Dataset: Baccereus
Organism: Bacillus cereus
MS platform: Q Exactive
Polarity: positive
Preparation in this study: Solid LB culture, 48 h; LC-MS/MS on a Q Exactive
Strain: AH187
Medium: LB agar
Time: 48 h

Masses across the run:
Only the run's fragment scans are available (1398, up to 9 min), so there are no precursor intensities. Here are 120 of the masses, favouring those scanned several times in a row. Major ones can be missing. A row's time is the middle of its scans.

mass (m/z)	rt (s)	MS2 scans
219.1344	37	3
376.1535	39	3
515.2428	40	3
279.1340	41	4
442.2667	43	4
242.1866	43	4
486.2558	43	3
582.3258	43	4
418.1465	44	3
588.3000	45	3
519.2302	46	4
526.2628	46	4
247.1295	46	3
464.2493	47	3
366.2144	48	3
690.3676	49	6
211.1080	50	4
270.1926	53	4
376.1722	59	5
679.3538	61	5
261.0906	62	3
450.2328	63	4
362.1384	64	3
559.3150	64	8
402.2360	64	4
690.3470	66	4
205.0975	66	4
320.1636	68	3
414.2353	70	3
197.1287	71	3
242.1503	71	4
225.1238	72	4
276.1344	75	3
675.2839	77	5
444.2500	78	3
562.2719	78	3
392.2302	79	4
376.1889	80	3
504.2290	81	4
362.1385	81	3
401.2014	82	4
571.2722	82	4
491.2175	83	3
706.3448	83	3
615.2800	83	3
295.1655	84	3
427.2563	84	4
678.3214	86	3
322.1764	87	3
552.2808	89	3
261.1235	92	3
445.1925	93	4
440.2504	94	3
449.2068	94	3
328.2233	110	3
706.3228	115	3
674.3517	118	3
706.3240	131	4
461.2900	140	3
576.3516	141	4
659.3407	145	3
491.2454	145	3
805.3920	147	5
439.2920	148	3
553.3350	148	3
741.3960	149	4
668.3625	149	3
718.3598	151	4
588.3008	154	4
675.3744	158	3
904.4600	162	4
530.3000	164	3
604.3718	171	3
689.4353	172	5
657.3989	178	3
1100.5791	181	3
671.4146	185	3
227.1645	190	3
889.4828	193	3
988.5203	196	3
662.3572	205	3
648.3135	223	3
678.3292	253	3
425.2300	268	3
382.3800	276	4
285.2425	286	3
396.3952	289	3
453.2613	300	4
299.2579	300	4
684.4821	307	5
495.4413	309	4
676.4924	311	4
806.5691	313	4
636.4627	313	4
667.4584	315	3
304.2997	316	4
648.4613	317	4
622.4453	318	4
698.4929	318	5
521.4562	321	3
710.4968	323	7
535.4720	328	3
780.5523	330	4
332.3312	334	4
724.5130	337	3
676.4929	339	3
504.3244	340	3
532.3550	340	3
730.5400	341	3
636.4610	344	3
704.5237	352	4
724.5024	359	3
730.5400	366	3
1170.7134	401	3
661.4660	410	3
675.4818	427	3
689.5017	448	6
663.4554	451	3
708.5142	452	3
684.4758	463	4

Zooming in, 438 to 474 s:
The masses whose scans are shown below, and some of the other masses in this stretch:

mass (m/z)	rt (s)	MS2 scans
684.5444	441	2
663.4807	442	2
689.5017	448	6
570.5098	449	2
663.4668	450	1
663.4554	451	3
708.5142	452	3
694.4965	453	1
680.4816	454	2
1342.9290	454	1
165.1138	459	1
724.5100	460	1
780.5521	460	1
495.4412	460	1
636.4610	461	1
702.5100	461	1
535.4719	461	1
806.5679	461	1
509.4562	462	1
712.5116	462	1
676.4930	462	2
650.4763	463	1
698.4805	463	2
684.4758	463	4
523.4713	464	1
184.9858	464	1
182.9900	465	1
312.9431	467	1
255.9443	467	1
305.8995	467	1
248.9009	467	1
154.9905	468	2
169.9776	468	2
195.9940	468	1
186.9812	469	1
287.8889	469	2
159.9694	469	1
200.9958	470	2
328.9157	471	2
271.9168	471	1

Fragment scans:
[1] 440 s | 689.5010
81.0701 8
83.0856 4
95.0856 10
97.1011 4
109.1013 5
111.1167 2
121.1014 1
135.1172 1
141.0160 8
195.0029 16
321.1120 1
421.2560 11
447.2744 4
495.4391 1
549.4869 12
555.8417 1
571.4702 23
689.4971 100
Best ion formula, uncertain: C39H70NaO8+. Confidence 0.51.
Fragment ions:
  689.4971 = C39H70NaO8+ precursor
  447.2744 = C24H40NaO6+
  421.2560 = C22H38NaO6+
  141.0160 = C4H6NaO4+
  135.1172 = C10H15+
  121.1014 = C9H13+
  111.1167 = C8H15+
  109.1013 = C8H13+
  97.1011 = C7H13+
  95.0856 = C7H11+
  83.0856 = C6H11+
  81.0701 = C6H9+

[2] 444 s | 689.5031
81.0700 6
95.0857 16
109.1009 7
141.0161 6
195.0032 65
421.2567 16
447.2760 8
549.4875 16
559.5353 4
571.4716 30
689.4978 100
Fragments with one fitting formula: 109.1009 C8H13+, 95.0857 C7H11+, 81.0700 C6H9+.

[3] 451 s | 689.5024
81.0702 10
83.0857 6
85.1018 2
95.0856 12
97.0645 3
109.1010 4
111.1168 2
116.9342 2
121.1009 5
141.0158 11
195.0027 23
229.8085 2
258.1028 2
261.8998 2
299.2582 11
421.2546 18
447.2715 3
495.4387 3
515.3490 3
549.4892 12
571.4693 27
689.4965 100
Best ion formula, uncertain: C39H70NaO8+. Confidence 0.51.
Fragment ions:
  689.4965 = C39H70NaO8+ precursor
  571.4693 = C35H64NaO4+
  549.4892 = C35H65O4+
  447.2715 = C24H40NaO6+
  421.2546 = C22H38NaO6+
  299.2582 = C18H35O3+
  141.0158 = C4H6NaO4+
  121.1009 = C9H13+
  111.1168 = C8H15+
  109.1010 = C8H13+
  97.0645 = C6H9O+
  95.0856 = C7H11+
  85.1018 = C6H13+
  83.0857 = C6H11+
  81.0702 = C6H9+

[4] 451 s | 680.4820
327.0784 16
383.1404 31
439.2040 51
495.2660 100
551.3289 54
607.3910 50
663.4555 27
[M+NH4]+ of C42H63O4P, probably Tris(2,4-di-tert-butylphenyl)phosphate, CC(C)(C)c1ccc(OP(=O)(Oc2ccc(C(C)(C)C)cc2C(C)(C)C)Oc2ccc(C(C)(C)C)cc2C(C)(C)C)c(C(C)(C)C)c1. Confidence 0.84. Likely class: Organic phosphoric acids and derivatives.
Fragment ions:
  663.4555 = C42H64O4P+ (loss of NH3)
  607.3910 = C38H56O4P+ (loss of C4H11N)
  551.3289 = C34H48O4P+
  495.2660 = C30H40O4P+
  439.2040 = C26H32O4P+
  383.1404 = C22H24O4P+
  327.0784 = C18H16O4P+
Possible structures for C42H63O4P [M+NH4]+ (probability):
  Tris(2,4-di-tert-butylphenyl)phosphate, CC(C)(C)c1ccc(OP(=O)(Oc2ccc(C(C)(C)C)cc2C(C)(C)C)Oc2ccc(C(C)(C)C)cc2C(C)(C)C)c(C(C)(C)C)c1, p=0.84
  not listed, p=0.16

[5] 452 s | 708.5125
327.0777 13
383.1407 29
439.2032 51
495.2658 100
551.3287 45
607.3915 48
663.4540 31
Formula candidates: C44H71NO4P+ 0.13. Mass differences fit C2H7N to 663.4540.

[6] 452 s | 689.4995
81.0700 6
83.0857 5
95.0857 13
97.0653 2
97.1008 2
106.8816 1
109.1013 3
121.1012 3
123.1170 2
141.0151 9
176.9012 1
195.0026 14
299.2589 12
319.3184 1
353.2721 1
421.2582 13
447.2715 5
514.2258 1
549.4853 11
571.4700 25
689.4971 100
Best ion formula, uncertain: C39H70NaO8+. Confidence 0.51.
Fragment ions:
  689.4971 = C39H70NaO8+ precursor
  447.2715 = C24H40NaO6+
  299.2589 = C18H35O3+
  141.0151 = C4H6NaO4+
  123.1170 = C9H15+
  121.1012 = C9H13+
  109.1013 = C8H13+
  97.1008 = C7H13+
  97.0653 = C6H9O+
  95.0857 = C7H11+
  83.0857 = C6H11+
  81.0700 = C6H9+

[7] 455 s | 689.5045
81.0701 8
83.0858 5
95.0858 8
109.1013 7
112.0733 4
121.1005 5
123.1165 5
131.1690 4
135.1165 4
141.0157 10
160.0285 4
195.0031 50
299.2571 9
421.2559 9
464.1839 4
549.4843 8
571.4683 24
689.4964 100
Fragments with one fitting formula: 135.1165 C10H15+, 123.1165 C9H15+, 121.1005 C9H13+, 109.1013 C8H13+, 95.0858 C7H11+, 83.0858 C6H11+, 81.0701 C6H9+.

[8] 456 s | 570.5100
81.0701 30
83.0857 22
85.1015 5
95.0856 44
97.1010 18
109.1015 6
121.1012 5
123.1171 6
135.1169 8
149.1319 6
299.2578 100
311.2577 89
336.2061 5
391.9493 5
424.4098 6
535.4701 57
Fragments are those of a diacylglycerol. Mass fits DG 15:0_16:1, C34H64O5, as [M+NH4]+.
Fragment ions:
  535.4701 = C34H63O4+ (loss of H2O + NH3)
  311.2577 = C19H35O3+
  299.2578 = C18H35O3+
  149.1319 = C11H17+
  135.1169 = C10H15+
  123.1171 = C9H15+
  121.1012 = C9H13+
  109.1015 = C8H13+
  97.1010 = C7H13+
  95.0856 = C7H11+
  85.1015 = C6H13+
  83.0857 = C6H11+
  81.0701 = C6H9+

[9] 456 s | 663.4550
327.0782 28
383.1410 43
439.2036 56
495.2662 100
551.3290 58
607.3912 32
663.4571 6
Appears at about the same time as scan 4, and together they fit one molecule, C42H63O4P, as [M+NH4]+ there and [M+H]+ here. [M+H]+, C42H63O4P, CC(C)(C)c1ccc(OP(=O)(Oc2ccc(C(C)(C)C)cc2C(C)(C)C)Oc2ccc(C(C)(C)C)cc2C(C)(C)C)c(C(C)(C)C)c1, Tris(2,4-di-tert-butylphenyl)phosphate [level 2]. (Organic acids and derivatives / Organic phosphoric acids and derivatives).
Fragment ions:
  663.4571 = C42H64O4P+ precursor
  607.3912 = C38H56O4P+ (loss of C4H8)
  551.3290 = C34H48O4P+
  495.2662 = C30H40O4P+
  439.2036 = C26H32O4P+
  383.1410 = C22H24O4P+

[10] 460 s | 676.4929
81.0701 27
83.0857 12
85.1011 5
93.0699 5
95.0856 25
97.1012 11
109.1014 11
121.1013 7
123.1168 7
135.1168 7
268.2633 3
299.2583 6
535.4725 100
PE 31:1, C36H70NO8P, [M+H]+; phosphatidylethanolamine by its class-specific fragments.
Fragment ions:
  535.4725 = C34H63O4+
  299.2583 = C18H35O3+
  135.1168 = C10H15+
  123.1168 = C9H15+
  121.1013 = C9H13+
  109.1014 = C8H13+
  97.1012 = C7H13+
  95.0856 = C7H11+
  93.0699 = C7H9+
  85.1011 = C6H13+
  83.0857 = C6H11+
  81.0701 = C6H9+

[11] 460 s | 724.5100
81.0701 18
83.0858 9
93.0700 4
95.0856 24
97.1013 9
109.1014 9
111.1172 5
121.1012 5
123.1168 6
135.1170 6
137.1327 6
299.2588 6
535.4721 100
[M+NH4]+ of PG 31:1, C37H71O10P (rule-based lipid annotation). Sum composition; the individual chains are not resolved.
Fragment ions:
  535.4721 = C34H63O4+
  299.2588 = C18H35O3+
  137.1327 = C10H17+
  135.1170 = C10H15+
  123.1168 = C9H15+
  121.1012 = C9H13+
  111.1172 = C8H15+
  109.1014 = C8H13+
  97.1013 = C7H13+
  95.0856 = C7H11+
  93.0700 = C7H9+
  83.0858 = C6H11+
  81.0701 = C6H9+

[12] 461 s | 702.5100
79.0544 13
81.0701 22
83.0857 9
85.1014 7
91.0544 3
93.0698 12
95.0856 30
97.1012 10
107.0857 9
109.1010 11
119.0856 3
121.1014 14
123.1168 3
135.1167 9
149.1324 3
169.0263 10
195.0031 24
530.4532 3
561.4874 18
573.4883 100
Tentatively CCC=CCC=CCC=CCCCCCCCC(=O)OC(COC(=O)CCCCCCCCCCCCCCC)COP(=O)(O)OC or a related isomer (C38H69O8P, [M+NH4]+). Confidence 0.60. Likely class: Glycerophospholipids.
Fragment ions:
  573.4883 = C37H65O4+
  561.4874 = C36H65O4+
  169.0263 = C4H10O5P+
  135.1167 = C10H15+
  121.1014 = C9H13+
  109.1010 = C8H13+
  107.0857 = C8H11+
  97.1012 = C7H13+
  95.0856 = C7H11+
  93.0698 = C7H9+
  85.1014 = C6H13+
  83.0857 = C6H11+
  81.0701 = C6H9+
  79.0544 = C6H7+

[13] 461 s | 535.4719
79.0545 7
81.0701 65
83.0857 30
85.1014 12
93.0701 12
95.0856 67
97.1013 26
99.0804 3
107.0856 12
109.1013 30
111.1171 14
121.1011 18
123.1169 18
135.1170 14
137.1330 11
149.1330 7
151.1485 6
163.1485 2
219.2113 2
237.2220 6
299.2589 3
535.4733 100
Best ion formula, uncertain: C34H63O4+.
Fragment ions:
  535.4733 = C34H63O4+ precursor
  237.2220 = C16H29O+
  151.1485 = C11H19+
  149.1330 = C11H17+
  137.1330 = C10H17+
  135.1170 = C10H15+
  123.1169 = C9H15+
  121.1011 = C9H13+
  111.1171 = C8H15+
  109.1013 = C8H13+
  107.0856 = C8H11+
  97.1013 = C7H13+
  95.0856 = C7H11+
  93.0701 = C7H9+
  85.1014 = C6H13+
  83.0857 = C6H11+
  81.0701 = C6H9+
  79.0545 = C6H7+

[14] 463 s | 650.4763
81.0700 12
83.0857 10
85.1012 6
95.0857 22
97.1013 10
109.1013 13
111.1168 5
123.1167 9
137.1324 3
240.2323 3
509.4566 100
Level 3: PE 29:0 | C34H68NO8P | [M+H]+.
Fragment ions:
  509.4566 = C32H61O4+
  123.1167 = C9H15+
  111.1168 = C8H15+
  109.1013 = C8H13+
  97.1013 = C7H13+
  95.0857 = C7H11+
  85.1012 = C6H13+
  83.0857 = C6H11+
  81.0700 = C6H9+

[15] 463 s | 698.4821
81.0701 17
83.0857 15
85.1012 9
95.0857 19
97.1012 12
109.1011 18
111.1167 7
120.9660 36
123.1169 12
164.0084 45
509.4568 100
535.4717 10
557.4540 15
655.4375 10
Fragments with one fitting formula: 123.1169 C9H15+, 111.1167 C8H15+, 109.1011 C8H13+, 97.1012 C7H13+, 95.0857 C7H11+, 85.1012 C6H13+, 83.0857 C6H11+, 81.0701 C6H9+.

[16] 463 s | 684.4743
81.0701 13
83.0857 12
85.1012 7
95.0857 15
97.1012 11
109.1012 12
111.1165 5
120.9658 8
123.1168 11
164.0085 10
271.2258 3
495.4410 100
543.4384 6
Fragments with one fitting formula: 123.1168 C9H15+, 109.1012 C8H13+, 97.1012 C7H13+, 95.0857 C7H11+, 85.1012 C6H13+, 83.0857 C6H11+, 81.0701 C6H9+.

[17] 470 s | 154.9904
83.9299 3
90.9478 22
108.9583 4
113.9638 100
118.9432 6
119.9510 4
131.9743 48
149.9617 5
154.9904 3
Reads as inorganic or metal-containing ion. Confidence 0.80.

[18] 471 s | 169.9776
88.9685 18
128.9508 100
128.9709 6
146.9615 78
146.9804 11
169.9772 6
Reads as inorganic or metal-containing ion. Confidence 0.80.

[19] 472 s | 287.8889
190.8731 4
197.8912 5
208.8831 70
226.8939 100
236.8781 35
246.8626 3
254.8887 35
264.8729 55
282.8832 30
Reads as inorganic or metal-containing ion. Confidence 0.80.

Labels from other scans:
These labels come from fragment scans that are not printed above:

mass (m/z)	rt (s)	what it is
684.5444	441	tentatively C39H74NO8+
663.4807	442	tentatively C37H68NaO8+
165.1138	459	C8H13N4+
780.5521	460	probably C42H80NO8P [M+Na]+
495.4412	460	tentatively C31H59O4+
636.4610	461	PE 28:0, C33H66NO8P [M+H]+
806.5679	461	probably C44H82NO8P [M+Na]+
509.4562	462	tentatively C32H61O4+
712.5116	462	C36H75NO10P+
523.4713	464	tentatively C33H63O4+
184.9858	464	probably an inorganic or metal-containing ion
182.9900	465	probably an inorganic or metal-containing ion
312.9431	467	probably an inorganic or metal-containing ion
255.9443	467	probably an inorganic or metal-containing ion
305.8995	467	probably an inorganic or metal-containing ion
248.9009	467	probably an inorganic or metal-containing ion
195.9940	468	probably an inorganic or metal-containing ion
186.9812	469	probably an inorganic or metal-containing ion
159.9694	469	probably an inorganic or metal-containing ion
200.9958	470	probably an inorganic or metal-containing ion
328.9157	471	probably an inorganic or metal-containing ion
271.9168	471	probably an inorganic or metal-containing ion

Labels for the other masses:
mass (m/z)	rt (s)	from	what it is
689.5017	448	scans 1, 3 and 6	tentatively C39H70NaO8+
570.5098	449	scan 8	DG 15:0_16:1, C34H64O5 [M+NH4]+
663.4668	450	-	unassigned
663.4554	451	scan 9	putatively Tris(2,4-di-tert-butylphenyl)phosphate, C42H63O4P [M+H]+, usually a lab contaminant
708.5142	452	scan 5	unassigned
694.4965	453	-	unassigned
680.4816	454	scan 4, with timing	probably [M+NH4]+ of the molecule that gives 663.4554 (putatively Tris(2,4-di-tert-butylphenyl)phosphate), usually a lab contaminant
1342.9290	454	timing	probably [2M+NH4]+ of the molecule that gives 663.4554 (putatively Tris(2,4-di-tert-butylphenyl)phosphate), usually a lab contaminant
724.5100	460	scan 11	PG 31:1 or its isomer BMP, C37H71O10P [M+NH4]+
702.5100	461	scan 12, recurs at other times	tentatively CCC=CCC=CCC=CCCCCCCCC(=O)OC(COC(=O)CCCCCCCCCCCCCCC)COP(=O)(O)OC or an isomer, C38H69O8P [M+NH4]+ (perhaps background, or a peak's tail)
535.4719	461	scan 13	tentatively C34H63O4+
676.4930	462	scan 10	PE 31:1, C36H70NO8P [M+H]+
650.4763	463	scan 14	PE 29:0, C34H68NO8P [M+H]+
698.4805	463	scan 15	unassigned
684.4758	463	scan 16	unassigned
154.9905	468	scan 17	probably an inorganic or metal-containing ion
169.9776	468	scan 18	probably an inorganic or metal-containing ion
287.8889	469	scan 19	probably an inorganic or metal-containing ion

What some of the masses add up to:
- At 451 s, 3 masses probably come from one molecule, putatively Tris(2,4-di-tert-butylphenyl)phosphate (C42H63O4P), usually a lab contaminant: 663.4554 [M+H]+, 680.4816 [M+NH4]+ and 1342.9290 [2M+NH4]+.